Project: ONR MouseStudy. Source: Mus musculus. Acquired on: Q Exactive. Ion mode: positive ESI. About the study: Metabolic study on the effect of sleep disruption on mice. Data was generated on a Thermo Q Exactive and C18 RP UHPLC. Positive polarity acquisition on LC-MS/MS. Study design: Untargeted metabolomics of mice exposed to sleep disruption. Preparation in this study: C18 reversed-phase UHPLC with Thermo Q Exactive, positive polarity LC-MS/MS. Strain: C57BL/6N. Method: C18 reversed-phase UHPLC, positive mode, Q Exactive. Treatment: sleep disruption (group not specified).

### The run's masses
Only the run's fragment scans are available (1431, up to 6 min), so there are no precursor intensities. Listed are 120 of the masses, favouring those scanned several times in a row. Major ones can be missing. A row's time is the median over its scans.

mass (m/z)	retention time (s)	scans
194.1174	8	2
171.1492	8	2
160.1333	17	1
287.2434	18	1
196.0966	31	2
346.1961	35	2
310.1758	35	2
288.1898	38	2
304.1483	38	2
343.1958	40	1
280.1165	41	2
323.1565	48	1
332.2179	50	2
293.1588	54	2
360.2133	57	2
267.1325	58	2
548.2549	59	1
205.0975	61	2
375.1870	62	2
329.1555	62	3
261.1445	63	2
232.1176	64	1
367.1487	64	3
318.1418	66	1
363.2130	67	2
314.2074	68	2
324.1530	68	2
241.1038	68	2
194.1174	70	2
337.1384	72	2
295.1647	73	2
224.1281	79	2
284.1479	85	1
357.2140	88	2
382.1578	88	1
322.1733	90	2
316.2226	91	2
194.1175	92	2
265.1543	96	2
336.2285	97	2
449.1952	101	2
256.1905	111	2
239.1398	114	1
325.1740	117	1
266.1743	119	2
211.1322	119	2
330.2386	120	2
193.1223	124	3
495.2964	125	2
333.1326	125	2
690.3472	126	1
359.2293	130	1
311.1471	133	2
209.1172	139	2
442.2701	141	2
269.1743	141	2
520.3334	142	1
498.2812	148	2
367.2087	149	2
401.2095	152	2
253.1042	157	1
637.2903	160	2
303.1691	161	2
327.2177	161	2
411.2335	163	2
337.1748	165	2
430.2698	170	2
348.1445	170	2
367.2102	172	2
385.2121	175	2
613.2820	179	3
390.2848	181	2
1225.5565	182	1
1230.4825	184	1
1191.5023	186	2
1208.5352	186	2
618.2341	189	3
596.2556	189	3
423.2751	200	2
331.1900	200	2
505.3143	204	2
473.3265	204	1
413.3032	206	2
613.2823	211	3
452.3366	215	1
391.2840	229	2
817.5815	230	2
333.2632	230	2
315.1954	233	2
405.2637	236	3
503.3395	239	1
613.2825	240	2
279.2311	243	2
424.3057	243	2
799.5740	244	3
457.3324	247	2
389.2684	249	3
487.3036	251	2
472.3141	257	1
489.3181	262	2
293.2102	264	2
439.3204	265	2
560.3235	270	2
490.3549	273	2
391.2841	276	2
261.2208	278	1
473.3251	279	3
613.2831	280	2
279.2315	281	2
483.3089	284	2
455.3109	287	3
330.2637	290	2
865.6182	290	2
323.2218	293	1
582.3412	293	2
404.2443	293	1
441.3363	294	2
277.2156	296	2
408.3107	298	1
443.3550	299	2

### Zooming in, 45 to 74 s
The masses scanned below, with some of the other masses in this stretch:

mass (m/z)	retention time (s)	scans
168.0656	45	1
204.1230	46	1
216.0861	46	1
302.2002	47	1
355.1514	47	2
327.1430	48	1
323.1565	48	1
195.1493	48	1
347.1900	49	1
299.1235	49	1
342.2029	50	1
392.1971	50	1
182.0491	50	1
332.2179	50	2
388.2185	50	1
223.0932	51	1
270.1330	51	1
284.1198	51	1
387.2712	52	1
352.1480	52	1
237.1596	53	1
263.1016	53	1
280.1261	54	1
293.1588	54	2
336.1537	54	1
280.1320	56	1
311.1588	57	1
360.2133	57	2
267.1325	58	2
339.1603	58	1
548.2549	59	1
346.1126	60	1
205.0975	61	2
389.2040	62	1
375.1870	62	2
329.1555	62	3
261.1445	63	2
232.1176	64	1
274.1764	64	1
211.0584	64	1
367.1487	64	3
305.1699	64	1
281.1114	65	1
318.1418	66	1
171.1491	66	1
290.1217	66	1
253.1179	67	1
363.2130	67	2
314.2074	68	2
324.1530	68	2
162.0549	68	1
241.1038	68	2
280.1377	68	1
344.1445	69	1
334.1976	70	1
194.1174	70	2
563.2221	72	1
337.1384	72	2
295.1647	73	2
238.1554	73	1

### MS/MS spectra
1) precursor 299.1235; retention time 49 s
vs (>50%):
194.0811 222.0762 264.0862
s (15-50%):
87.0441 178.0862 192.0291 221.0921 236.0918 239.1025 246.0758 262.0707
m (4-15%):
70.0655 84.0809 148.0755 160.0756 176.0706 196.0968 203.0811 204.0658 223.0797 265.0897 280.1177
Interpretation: Ion formula C13H19N2O6+; adduct and structure open. This scan alone may not settle the call.
Peak assignments:
- 264.0862: C13H14NO5+ loss of H2O + NH3
- 246.0758: C13H12NO4+ loss of 2 H2O + NH3
- 239.1025: C11H15N2O4+ loss of C2H4O2
- 236.0918: C12H14NO4+ loss of CH5NO2
- 222.0762: C11H12NO4+ loss of C2H7NO2
- 221.0921: C11H13N2O3+ loss of C2H6O3
- 204.0658: C11H10NO3+
- 203.0811: C11H11N2O2+
- 196.0968: C10H14NO3+
- 194.0811: C10H12NO3+
- 178.0862: C10H12NO2+
- 176.0706: C10H10NO2+
- 160.0756: C10H10NO+
- 148.0755: C9H10NO+
- 87.0441: C4H7O2+
- 84.0809: C5H10N+
- 70.0655: C4H8N+

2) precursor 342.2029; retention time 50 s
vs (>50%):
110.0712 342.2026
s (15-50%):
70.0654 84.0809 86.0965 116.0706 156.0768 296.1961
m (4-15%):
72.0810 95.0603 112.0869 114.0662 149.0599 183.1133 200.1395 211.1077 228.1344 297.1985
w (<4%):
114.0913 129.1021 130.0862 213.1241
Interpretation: Likely formula C16H27N3O5 ([M+H]+, ion C16H28N3O5+). Likely class: Carboxylic acids and derivatives. This scan alone may not settle the call.
Chance of each structure for C16H27N3O5 [M+H]+:
- CCC(C)C(NC(=O)C1CC(O)CN1C(=O)C1CCCN1)C(=O)O (in silico) 7%
- CC(C)CC(NC(=O)C1CC(O)CN1C(=O)C1CCCN1)C(=O)O (in silico) 4%
- none of these 89%
Peak assignments:
- 342.2026: C16H28N3O5+ (precursor)
- 296.1961: C15H26N3O3+ loss of CH2O2
- 228.1344: C10H18N3O3+
- 213.1241: C10H17N2O3+
- 211.1077: C10H15N2O3+
- 200.1395: C9H18N3O2+
- 183.1133: C9H15N2O2+
- 156.0768: C6H10N3O2+
- 149.0599: C9H9O2+
- 130.0862: C6H12NO2+
- 129.1021: C6H13N2O+
- 116.0706: C5H10NO2+
- 114.0913: C6H12NO+
- 114.0662: C4H8N3O+
- 112.0869: C5H10N3+
- 110.0712: C5H8N3+
- 95.0603: C5H7N2+
- 86.0965: C5H12N+
- 84.0809: C5H10N+
- 72.0810: C4H10N+
- 70.0654: C4H8N+

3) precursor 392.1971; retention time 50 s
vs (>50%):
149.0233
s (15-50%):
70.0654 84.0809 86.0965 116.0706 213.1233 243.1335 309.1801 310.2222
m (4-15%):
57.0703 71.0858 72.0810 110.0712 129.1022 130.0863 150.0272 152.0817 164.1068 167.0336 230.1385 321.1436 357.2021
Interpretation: Low-mass fragments fit 152.0817 C7H10N3O+, 130.0863 C6H12NO2+, 116.0706 C5H10NO2+, 110.0712 C5H8N3+, 86.0965 C5H12N+, 84.0809 C5H10N+, 72.0810 C4H10N+, 71.0858 C5H11+, 70.0654 C4H8N+, 57.0703 C4H9+. Often a marker: 86.0965 (leucine or isoleucine immonium), 84.0809 (lysine or pipecolate immonium), 70.0654 (proline immonium); isomers are possible. Formula: undetermined. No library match.

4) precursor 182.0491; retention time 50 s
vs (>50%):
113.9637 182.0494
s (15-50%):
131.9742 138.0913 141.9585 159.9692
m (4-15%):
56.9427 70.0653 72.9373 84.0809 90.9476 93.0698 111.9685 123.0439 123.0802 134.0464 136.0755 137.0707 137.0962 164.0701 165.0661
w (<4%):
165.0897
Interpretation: Probably not a sample metabolite as such: iron adduct ion, FeC7H14N2+.

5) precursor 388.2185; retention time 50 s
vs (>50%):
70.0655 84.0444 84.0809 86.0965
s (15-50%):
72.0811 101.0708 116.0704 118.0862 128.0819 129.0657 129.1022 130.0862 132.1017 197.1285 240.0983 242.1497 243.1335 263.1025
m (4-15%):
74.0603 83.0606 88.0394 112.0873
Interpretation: Ion formula probably C16H30N5O6+.
Peak assignments:
- 263.1025: C13H15N2O4+
- 243.1335: C11H19N2O4+
- 242.1497: C11H20N3O3+
- 240.0983: C10H14N3O4+
- 197.1285: C10H17N2O2+
- 132.1017: C6H14NO2+
- 130.0862: C6H12NO2+
- 129.1022: C6H13N2O+
- 129.0657: C5H9N2O2+
- 128.0819: C5H10N3O+
- 118.0862: C5H12NO2+
- 116.0704: C5H10NO2+
- 112.0873: C5H10N3+
- 101.0708: C4H9N2O+
- 88.0394: C3H6NO2+
- 86.0965: C5H12N+
- 84.0809: C5H10N+
- 84.0444: C4H6NO+
- 83.0606: C4H7N2+
- 74.0603: C3H8NO+
- 72.0811: C4H10N+
- 70.0655: C4H8N+

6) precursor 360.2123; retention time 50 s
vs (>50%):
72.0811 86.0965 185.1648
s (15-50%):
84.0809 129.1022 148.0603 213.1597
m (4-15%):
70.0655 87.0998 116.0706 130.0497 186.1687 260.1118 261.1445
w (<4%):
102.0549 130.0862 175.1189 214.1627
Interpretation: Likely formula C16H29N3O6 ([M+H]+, ion C16H30N3O6+). Likely class: Polypeptides.
Chance of each structure for C16H29N3O6 [M+H]+:
- Leu-Val-Glu, CC(C)CC(N)C(=O)NC(C(=O)NC(CCC(=O)O)C(=O)O)C(C)C 18%
- Ile-Val-Glu, CCC(C)C(N)C(=O)NC(C(=O)NC(CCC(=O)O)C(=O)O)C(C)C 9%
- Val-Leu-Glu, CC(C)CC(NC(=O)C(N)C(C)C)C(=O)NC(CCC(=O)O)C(=O)O 4%
- none of these 69%
Peak assignments:
- 261.1445: C11H21N2O5+ loss of C5H9NO
- 260.1118: C11H18NO6+
- 213.1597: C11H21N2O2+
- 185.1648: C10H21N2O+
- 148.0603: C5H10NO4+
- 130.0497: C5H8NO3+
- 129.1022: C6H13N2O+
- 116.0706: C5H10NO2+
- 86.0965: C5H12N+
- 84.0809: C5H10N+
- 72.0811: C4H10N+
- 70.0655: C4H8N+

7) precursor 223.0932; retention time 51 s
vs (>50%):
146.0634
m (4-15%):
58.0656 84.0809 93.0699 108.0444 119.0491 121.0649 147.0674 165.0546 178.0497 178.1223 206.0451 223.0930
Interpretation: Ion formula probably C10H16NaO4+. Another ion of the same compound would help confirm this. Some main peaks are unassigned, so the spectrum may be mixed.

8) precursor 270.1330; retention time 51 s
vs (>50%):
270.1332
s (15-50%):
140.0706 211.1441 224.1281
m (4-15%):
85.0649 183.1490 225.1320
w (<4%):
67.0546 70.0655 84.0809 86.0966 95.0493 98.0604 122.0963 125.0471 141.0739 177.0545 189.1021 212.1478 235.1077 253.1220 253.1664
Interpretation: Ion formula probably C13H20NO5+. Another ion of the same compound would help confirm this.
Peak assignments:
- 270.1332: C13H20NO5+ (precursor)
- 224.1281: C12H18NO3+ loss of CH2O2
- 140.0706: C7H10NO2+
- 86.0966: C5H12N+
- 85.0649: C5H9O+
- 84.0809: C5H10N+
- 70.0655: C4H8N+
- 67.0546: C5H7+

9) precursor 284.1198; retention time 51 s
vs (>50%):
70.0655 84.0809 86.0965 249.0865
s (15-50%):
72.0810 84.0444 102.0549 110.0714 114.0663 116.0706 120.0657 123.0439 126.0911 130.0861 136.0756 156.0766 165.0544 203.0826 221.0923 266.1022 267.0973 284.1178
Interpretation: Low-mass fragments fit 156.0766 C6H10N3O2+, 116.0706 C5H10NO2+, 102.0549 C4H8NO2+, 86.0965 C5H12N+, 84.0809 C5H10N+, 84.0444 C4H6NO+, 72.0810 C4H10N+, 70.0655 C4H8N+. Often a marker: 86.0965 (leucine or isoleucine immonium), 84.0809 (lysine or pipecolate immonium), 84.0444 (glutamate or glutamine fragment); isomers are possible. Formula: undetermined. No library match.

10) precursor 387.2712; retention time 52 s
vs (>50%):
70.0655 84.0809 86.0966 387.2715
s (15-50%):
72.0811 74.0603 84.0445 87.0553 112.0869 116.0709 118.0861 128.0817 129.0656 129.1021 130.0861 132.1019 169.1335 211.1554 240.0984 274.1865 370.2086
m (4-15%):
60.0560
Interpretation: Tentatively isoleucylvalylarginine, CCC(C)C(N)C(=O)NC(C(=O)NC(CCCN=C(N)N)C(=O)O)C(C)C or a related isomer (C17H34N6O4, [M+H]+).
Peak assignments:
- 387.2715: C17H35N6O4+ (precursor)
- 274.1865: C11H24N5O3+
- 211.1554: C10H19N4O+
- 169.1335: C9H17N2O+
- 132.1019: C6H14NO2+
- 130.0861: C6H12NO2+
- 129.1021: C6H13N2O+
- 129.0656: C5H9N2O2+
- 128.0817: C5H10N3O+
- 118.0861: C5H12NO2+
- 116.0709: C5H10NO2+
- 112.0869: C5H10N3+
- 87.0553: C3H7N2O+
- 86.0966: C5H12N+
- 84.0809: C5H10N+
- 84.0445: C4H6NO+
- 74.0603: C3H8NO+
- 72.0811: C4H10N+
- 70.0655: C4H8N+

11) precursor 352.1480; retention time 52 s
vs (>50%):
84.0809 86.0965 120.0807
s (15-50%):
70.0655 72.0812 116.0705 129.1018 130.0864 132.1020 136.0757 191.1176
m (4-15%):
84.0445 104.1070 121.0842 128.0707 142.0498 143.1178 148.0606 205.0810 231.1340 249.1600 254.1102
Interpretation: Likely formula C16H21N3O6 ([M+H]+, ion C16H22N3O6+). This scan alone may not settle the call.
Peak assignments:
- 249.1600: C14H21N2O2+
- 231.1340: C10H19N2O4+
- 205.0810: C7H13N2O5+
- 191.1176: C11H15N2O+
- 148.0606: C5H10NO4+
- 143.1178: C7H15N2O+
- 142.0498: C6H8NO3+
- 136.0757: C8H10NO+
- 132.1020: C6H14NO2+
- 130.0864: C6H12NO2+
- 129.1018: C6H13N2O+
- 128.0707: C6H10NO2+
- 120.0807: C8H10N+
- 116.0705: C5H10NO2+
- 104.1070: C5H14NO+
- 86.0965: C5H12N+
- 84.0809: C5H10N+
- 84.0445: C4H6NO+
- 72.0812: C4H10N+
- 70.0655: C4H8N+

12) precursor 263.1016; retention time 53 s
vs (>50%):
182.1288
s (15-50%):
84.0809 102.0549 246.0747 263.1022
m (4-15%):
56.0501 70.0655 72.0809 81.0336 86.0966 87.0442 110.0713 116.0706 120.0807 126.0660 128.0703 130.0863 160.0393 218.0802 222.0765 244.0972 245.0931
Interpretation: Ion formula probably C13H15N2O4+. Another ion of the same compound would help confirm this.

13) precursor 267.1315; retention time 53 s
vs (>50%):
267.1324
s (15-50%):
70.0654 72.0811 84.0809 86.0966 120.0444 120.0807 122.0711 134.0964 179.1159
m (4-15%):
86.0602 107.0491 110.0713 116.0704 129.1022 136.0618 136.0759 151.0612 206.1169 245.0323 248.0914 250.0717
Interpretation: Likely formula C11H20N2O4 ([M+Na]+, ion C11H20N2NaO4+). Another ion of the same compound would help confirm this.
Peak assignments:
- 267.1324: C11H20N2NaO4+ (precursor)
- 179.1159: C8H16N2NaO+ loss of C3H4O3
- 136.0759: C8H10NO+
- 134.0964: C9H12N+
- 129.1022: C6H13N2O+
- 120.0807: C8H10N+
- 120.0444: C7H6NO+
- 116.0704: C5H10NO2+
- 107.0491: C7H7O+
- 86.0966: C5H12N+
- 86.0602: C4H8NO+
- 84.0809: C5H10N+
- 72.0811: C4H10N+
- 70.0654: C4H8N+

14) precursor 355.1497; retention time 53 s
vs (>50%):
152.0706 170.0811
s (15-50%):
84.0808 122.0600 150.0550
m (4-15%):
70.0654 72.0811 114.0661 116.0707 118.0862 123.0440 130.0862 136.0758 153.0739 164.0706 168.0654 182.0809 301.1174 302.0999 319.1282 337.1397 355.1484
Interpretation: Likely formula C16H22N2O7 ([M+H]+, ion C16H23N2O7+).
Peak assignments:
- 355.1484: C16H23N2O7+ (precursor)
- 337.1397: C16H21N2O6+ loss of H2O
- 319.1282: C16H19N2O5+ loss of 2 H2O
- 301.1174: C16H17N2O4+ loss of 3 H2O
- 182.0809: C9H12NO3+
- 170.0811: C8H12NO3+
- 168.0654: C8H10NO3+
- 164.0706: C9H10NO2+
- 152.0706: C8H10NO2+
- 150.0550: C8H8NO2+
- 136.0758: C8H10NO+
- 130.0862: C6H12NO2+
- 123.0440: C7H7O2+
- 122.0600: C7H8NO+
- 118.0862: C5H12NO2+
- 116.0707: C5H10NO2+
- 84.0808: C5H10N+
- 72.0811: C4H10N+
- 70.0654: C4H8N+

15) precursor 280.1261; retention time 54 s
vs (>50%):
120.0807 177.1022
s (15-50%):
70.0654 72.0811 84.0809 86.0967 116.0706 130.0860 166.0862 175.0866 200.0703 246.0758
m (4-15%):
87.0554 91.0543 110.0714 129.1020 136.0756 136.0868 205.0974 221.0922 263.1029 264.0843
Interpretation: Low-mass fragments fit 136.0868 C7H10N3+, 120.0807 C8H10N+, 116.0706 C5H10NO2+, 91.0543 C7H7+, 87.0554 C3H7N2O+, 86.0967 C5H12N+, 84.0809 C5H10N+, 72.0811 C4H10N+, 70.0654 C4H8N+. Often a marker: 120.0807 (phenylalanine immonium), 86.0967 (leucine or isoleucine immonium), 84.0809 (lysine or pipecolate immonium); isomers are possible. Ranked ion formulas (unconfirmed): C11H19N3NaO4+ 0.10. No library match.

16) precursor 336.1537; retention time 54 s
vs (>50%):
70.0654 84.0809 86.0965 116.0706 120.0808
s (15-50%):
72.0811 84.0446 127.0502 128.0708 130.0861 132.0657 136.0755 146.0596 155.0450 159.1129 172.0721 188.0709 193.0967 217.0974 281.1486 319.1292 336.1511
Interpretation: Likely formula C16H21N3O5 ([M+H]+, ion C16H22N3O5+). Likely class: Carboxylic acids and derivatives.
Chance of each structure for C16H21N3O5 [M+H]+:
- Gly-Tyr-Pro, NCC(=O)NC(Cc1ccc(O)cc1)C(=O)N1CCCC1C(=O)O 14%
- none of these 86%
Peak assignments:
- 319.1292: C16H19N2O5+ loss of NH3
- 281.1486: C14H21N2O4+ loss of C2HNO
- 217.0974: C12H13N2O2+
- 193.0967: C10H13N2O2+
- 188.0709: C11H10NO2+
- 172.0721: C6H10N3O3+
- 159.1129: C7H15N2O2+
- 155.0450: C6H7N2O3+
- 146.0596: C9H8NO+
- 136.0755: C8H10NO+
- 132.0657: C5H10NO3+
- 130.0861: C6H12NO2+
- 128.0708: C6H10NO2+
- 127.0502: C5H7N2O2+
- 120.0808: C8H10N+
- 116.0706: C5H10NO2+
- 86.0965: C5H12N+
- 84.0809: C5H10N+
- 84.0446: C4H6NO+
- 72.0811: C4H10N+
- 70.0654: C4H8N+

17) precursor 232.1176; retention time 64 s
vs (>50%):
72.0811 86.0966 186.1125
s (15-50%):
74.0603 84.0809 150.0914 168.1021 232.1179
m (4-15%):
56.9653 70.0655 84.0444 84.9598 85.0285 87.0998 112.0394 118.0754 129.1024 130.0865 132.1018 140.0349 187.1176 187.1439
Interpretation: Likely formula C10H17NO5 ([M+H]+, ion C10H18NO5+).
Peak assignments:
- 232.1179: C10H18NO5+ (precursor)
- 186.1125: C9H16NO3+ loss of CH2O2
- 168.1021: C9H14NO2+ loss of CH2O2 + H2O
- 150.0914: C9H12NO+
- 132.1018: C6H14NO2+
- 130.0865: C6H12NO2+
- 112.0394: C5H6NO2+
- 86.0966: C5H12N+
- 85.0285: C4H5O2+
- 84.0809: C5H10N+
- 84.0444: C4H6NO+
- 74.0603: C3H8NO+
- 72.0811: C4H10N+
- 70.0655: C4H8N+

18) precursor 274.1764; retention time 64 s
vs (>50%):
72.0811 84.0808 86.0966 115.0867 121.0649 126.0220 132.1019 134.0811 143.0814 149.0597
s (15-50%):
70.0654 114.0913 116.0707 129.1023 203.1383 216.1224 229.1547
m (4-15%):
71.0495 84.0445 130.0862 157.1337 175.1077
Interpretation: Likely formula C12H23N3O4 ([M+H]+, ion C12H24N3O4+).
Peak assignments:
- 229.1547: C11H21N2O3+ loss of CH3NO
- 216.1224: C10H18NO4+ loss of C2H6N2
- 203.1383: C9H19N2O3+ loss of C3H5NO
- 175.1077: C7H15N2O3+ loss of C5H9NO
- 157.1337: C8H17N2O+
- 149.0597: C9H9O2+
- 143.0814: C6H11N2O2+
- 134.0811: C5H12NO3+
- 132.1019: C6H14NO2+
- 130.0862: C6H12NO2+
- 129.1023: C6H13N2O+
- 121.0649: C8H9O+
- 116.0707: C5H10NO2+
- 115.0867: C5H11N2O+
- 114.0913: C6H12NO+
- 86.0966: C5H12N+
- 84.0808: C5H10N+
- 84.0445: C4H6NO+
- 72.0811: C4H10N+
- 71.0495: C4H7O+
- 70.0654: C4H8N+

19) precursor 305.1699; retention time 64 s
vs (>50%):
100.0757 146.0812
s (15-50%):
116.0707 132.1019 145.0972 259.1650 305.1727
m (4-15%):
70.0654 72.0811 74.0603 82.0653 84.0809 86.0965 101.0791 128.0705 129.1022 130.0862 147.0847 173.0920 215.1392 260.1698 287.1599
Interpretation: Likely formula C13H24N2O6 ([M+H]+, ion C13H25N2O6+).
Chance of each structure for C13H24N2O6 [M+H]+:
- CCC(C)C(NC(=O)C(NC(C)C(=O)O)C(C)O)C(=O)O (in silico) 5%
- CCC(C)C(NC(=O)C(C)NC(C(=O)O)C(C)O)C(=O)O (in silico) 5%
- none of these 90%
Peak assignments:
- 305.1727: C13H25N2O6+ (precursor)
- 287.1599: C13H23N2O5+ loss of H2O
- 259.1650: C12H23N2O4+ loss of CH2O2
- 215.1392: C10H19N2O3+ loss of C3H6O3
- 173.0920: C7H13N2O3+
- 146.0812: C6H12NO3+
- 145.0972: C6H13N2O2+
- 132.1019: C6H14NO2+
- 130.0862: C6H12NO2+
- 129.1022: C6H13N2O+
- 128.0705: C6H10NO2+
- 116.0707: C5H10NO2+
- 100.0757: C5H10NO+
- 86.0965: C5H12N+
- 84.0809: C5H10N+
- 82.0653: C5H8N+
- 74.0603: C3H8NO+
- 72.0811: C4H10N+
- 70.0654: C4H8N+

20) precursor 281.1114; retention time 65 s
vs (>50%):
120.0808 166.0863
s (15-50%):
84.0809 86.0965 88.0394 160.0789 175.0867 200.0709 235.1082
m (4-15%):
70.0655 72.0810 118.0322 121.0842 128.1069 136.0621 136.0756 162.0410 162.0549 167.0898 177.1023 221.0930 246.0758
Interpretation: Formula C13H16N2O5, ion [M+H]+. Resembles Asp-Phe (NC(CC(=O)O)C(=O)NC(Cc1ccccc1)C(=O)O) but not peak for peak; possibly an isomer.
Peak assignments:
- 246.0758: C13H12NO4+ loss of H2O + NH3
- 235.1082: C12H15N2O3+ loss of CH2O2
- 221.0930: C11H13N2O3+ loss of C2H4O2
- 200.0709: C12H10NO2+
- 175.0867: C10H11N2O+
- 166.0863: C9H12NO2+
- 120.0808: C8H10N+
- 88.0394: C3H6NO2+

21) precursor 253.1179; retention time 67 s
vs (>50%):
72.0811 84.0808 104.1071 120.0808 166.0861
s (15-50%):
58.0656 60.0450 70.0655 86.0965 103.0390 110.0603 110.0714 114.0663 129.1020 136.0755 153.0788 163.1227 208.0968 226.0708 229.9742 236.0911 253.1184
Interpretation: Likely formula C12H16N2O4 ([M+H]+, ion C12H17N2O4+).
Chance of each structure for C12H16N2O4 [M+H]+:
- Ser-phe, NC(CO)C(=O)NC(Cc1ccccc1)C(=O)O 9%
- H-Phe-Ser-OH, NC(Cc1ccccc1)C(=O)NC(CO)C(=O)O 6%
- none of these 85%
Peak assignments:
- 253.1184: C12H17N2O4+ (precursor)
- 236.0911: C12H14NO4+ loss of NH3
- 208.0968: C11H14NO3+ loss of CH3NO
- 166.0861: C9H12NO2+ loss of C3H5NO2
- 163.1227: C10H15N2+ loss of C2H2O4
- 153.0788: C8H11NO2+•
- 136.0755: C8H10NO+
- 129.1020: C6H13N2O+
- 120.0808: C8H10N+
- 110.0603: C6H8NO+
- 103.0390: C4H7O3+
- 86.0965: C5H12N+
- 84.0808: C5H10N+
- 72.0811: C4H10N+
- 70.0655: C4H8N+
- 60.0450: C2H6NO+
- 58.0656: C3H8N+

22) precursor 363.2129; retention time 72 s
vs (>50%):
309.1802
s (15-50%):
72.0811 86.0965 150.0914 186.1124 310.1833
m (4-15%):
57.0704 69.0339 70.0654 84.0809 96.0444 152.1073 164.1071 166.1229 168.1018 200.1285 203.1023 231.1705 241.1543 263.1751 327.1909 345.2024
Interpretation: Likely formula C16H30N2O7 ([M+H]+, ion C16H31N2O7+).
Peak assignments:
- 345.2024: C16H29N2O6+ loss of H2O
- 327.1909: C16H27N2O5+ loss of 2 H2O
- 309.1802: C16H25N2O4+ loss of 3 H2O
- 263.1751: C15H23N2O2+
- 241.1543: C12H21N2O3+
- 231.1705: C11H23N2O3+
- 203.1023: C8H15N2O4+
- 200.1285: C10H18NO3+
- 186.1124: C9H16NO3+
- 168.1018: C9H14NO2+
- 166.1229: C10H16NO+
- 164.1071: C10H14NO+
- 152.1073: C9H14NO+
- 150.0914: C9H12NO+
- 96.0444: C5H6NO+
- 86.0965: C5H12N+
- 84.0809: C5H10N+
- 72.0811: C4H10N+
- 70.0654: C4H8N+
- 69.0339: C4H5O+
- 57.0704: C4H9+

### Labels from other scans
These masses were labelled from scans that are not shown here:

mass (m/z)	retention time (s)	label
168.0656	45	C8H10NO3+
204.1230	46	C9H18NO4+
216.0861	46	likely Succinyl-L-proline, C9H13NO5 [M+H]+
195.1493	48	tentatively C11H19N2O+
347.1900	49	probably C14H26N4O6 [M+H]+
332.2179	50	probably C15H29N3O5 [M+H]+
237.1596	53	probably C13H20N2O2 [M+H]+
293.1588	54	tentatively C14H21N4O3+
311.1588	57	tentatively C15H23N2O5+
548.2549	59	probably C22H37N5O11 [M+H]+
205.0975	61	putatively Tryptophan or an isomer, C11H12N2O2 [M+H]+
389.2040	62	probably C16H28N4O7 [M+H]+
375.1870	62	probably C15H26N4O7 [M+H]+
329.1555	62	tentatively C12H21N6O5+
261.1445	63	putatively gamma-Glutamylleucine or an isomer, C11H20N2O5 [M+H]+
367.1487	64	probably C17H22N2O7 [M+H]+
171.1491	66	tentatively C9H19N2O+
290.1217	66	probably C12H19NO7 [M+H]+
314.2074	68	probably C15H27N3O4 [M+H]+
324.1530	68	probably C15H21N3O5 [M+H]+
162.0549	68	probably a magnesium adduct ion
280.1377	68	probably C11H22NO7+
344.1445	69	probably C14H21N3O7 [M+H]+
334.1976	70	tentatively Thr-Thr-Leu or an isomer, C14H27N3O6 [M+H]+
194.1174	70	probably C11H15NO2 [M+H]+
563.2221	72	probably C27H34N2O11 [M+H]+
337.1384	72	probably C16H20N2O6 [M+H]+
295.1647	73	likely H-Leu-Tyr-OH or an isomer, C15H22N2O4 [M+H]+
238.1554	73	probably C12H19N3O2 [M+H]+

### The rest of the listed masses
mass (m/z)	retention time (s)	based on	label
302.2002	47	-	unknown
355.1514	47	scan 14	probably C16H22N2O7 [M+H]+
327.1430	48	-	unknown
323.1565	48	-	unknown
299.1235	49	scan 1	probably C13H19N2O6+
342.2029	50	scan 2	probably C16H27N3O5 [M+H]+
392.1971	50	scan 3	unknown
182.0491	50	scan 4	probably an iron adduct ion
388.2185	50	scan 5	tentatively C16H30N5O6+
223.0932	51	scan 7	tentatively C10H16NaO4+ (the spectrum may be mixed)
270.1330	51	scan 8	tentatively C13H20NO5+
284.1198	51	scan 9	unknown
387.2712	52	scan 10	tentatively isoleucylvalylarginine or an isomer, C17H34N6O4 [M+H]+
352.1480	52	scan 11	probably C16H21N3O6 [M+H]+
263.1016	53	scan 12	tentatively C13H15N2O4+
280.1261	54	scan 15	unknown
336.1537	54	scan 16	probably C16H21N3O5 [M+H]+
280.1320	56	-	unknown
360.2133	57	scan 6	probably C16H29N3O6 [M+H]+
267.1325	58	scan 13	probably C11H20N2O4 [M+Na]+
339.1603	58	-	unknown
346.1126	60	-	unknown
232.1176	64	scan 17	probably C10H17NO5 [M+H]+
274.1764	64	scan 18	probably C12H23N3O4 [M+H]+
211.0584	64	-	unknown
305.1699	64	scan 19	probably C13H24N2O6 [M+H]+
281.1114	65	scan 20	tentatively Asp-Phe or an isomer, C13H16N2O5 [M+H]+
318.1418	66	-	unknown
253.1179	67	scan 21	probably C12H16N2O4 [M+H]+
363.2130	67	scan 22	probably C16H30N2O7 [M+H]+
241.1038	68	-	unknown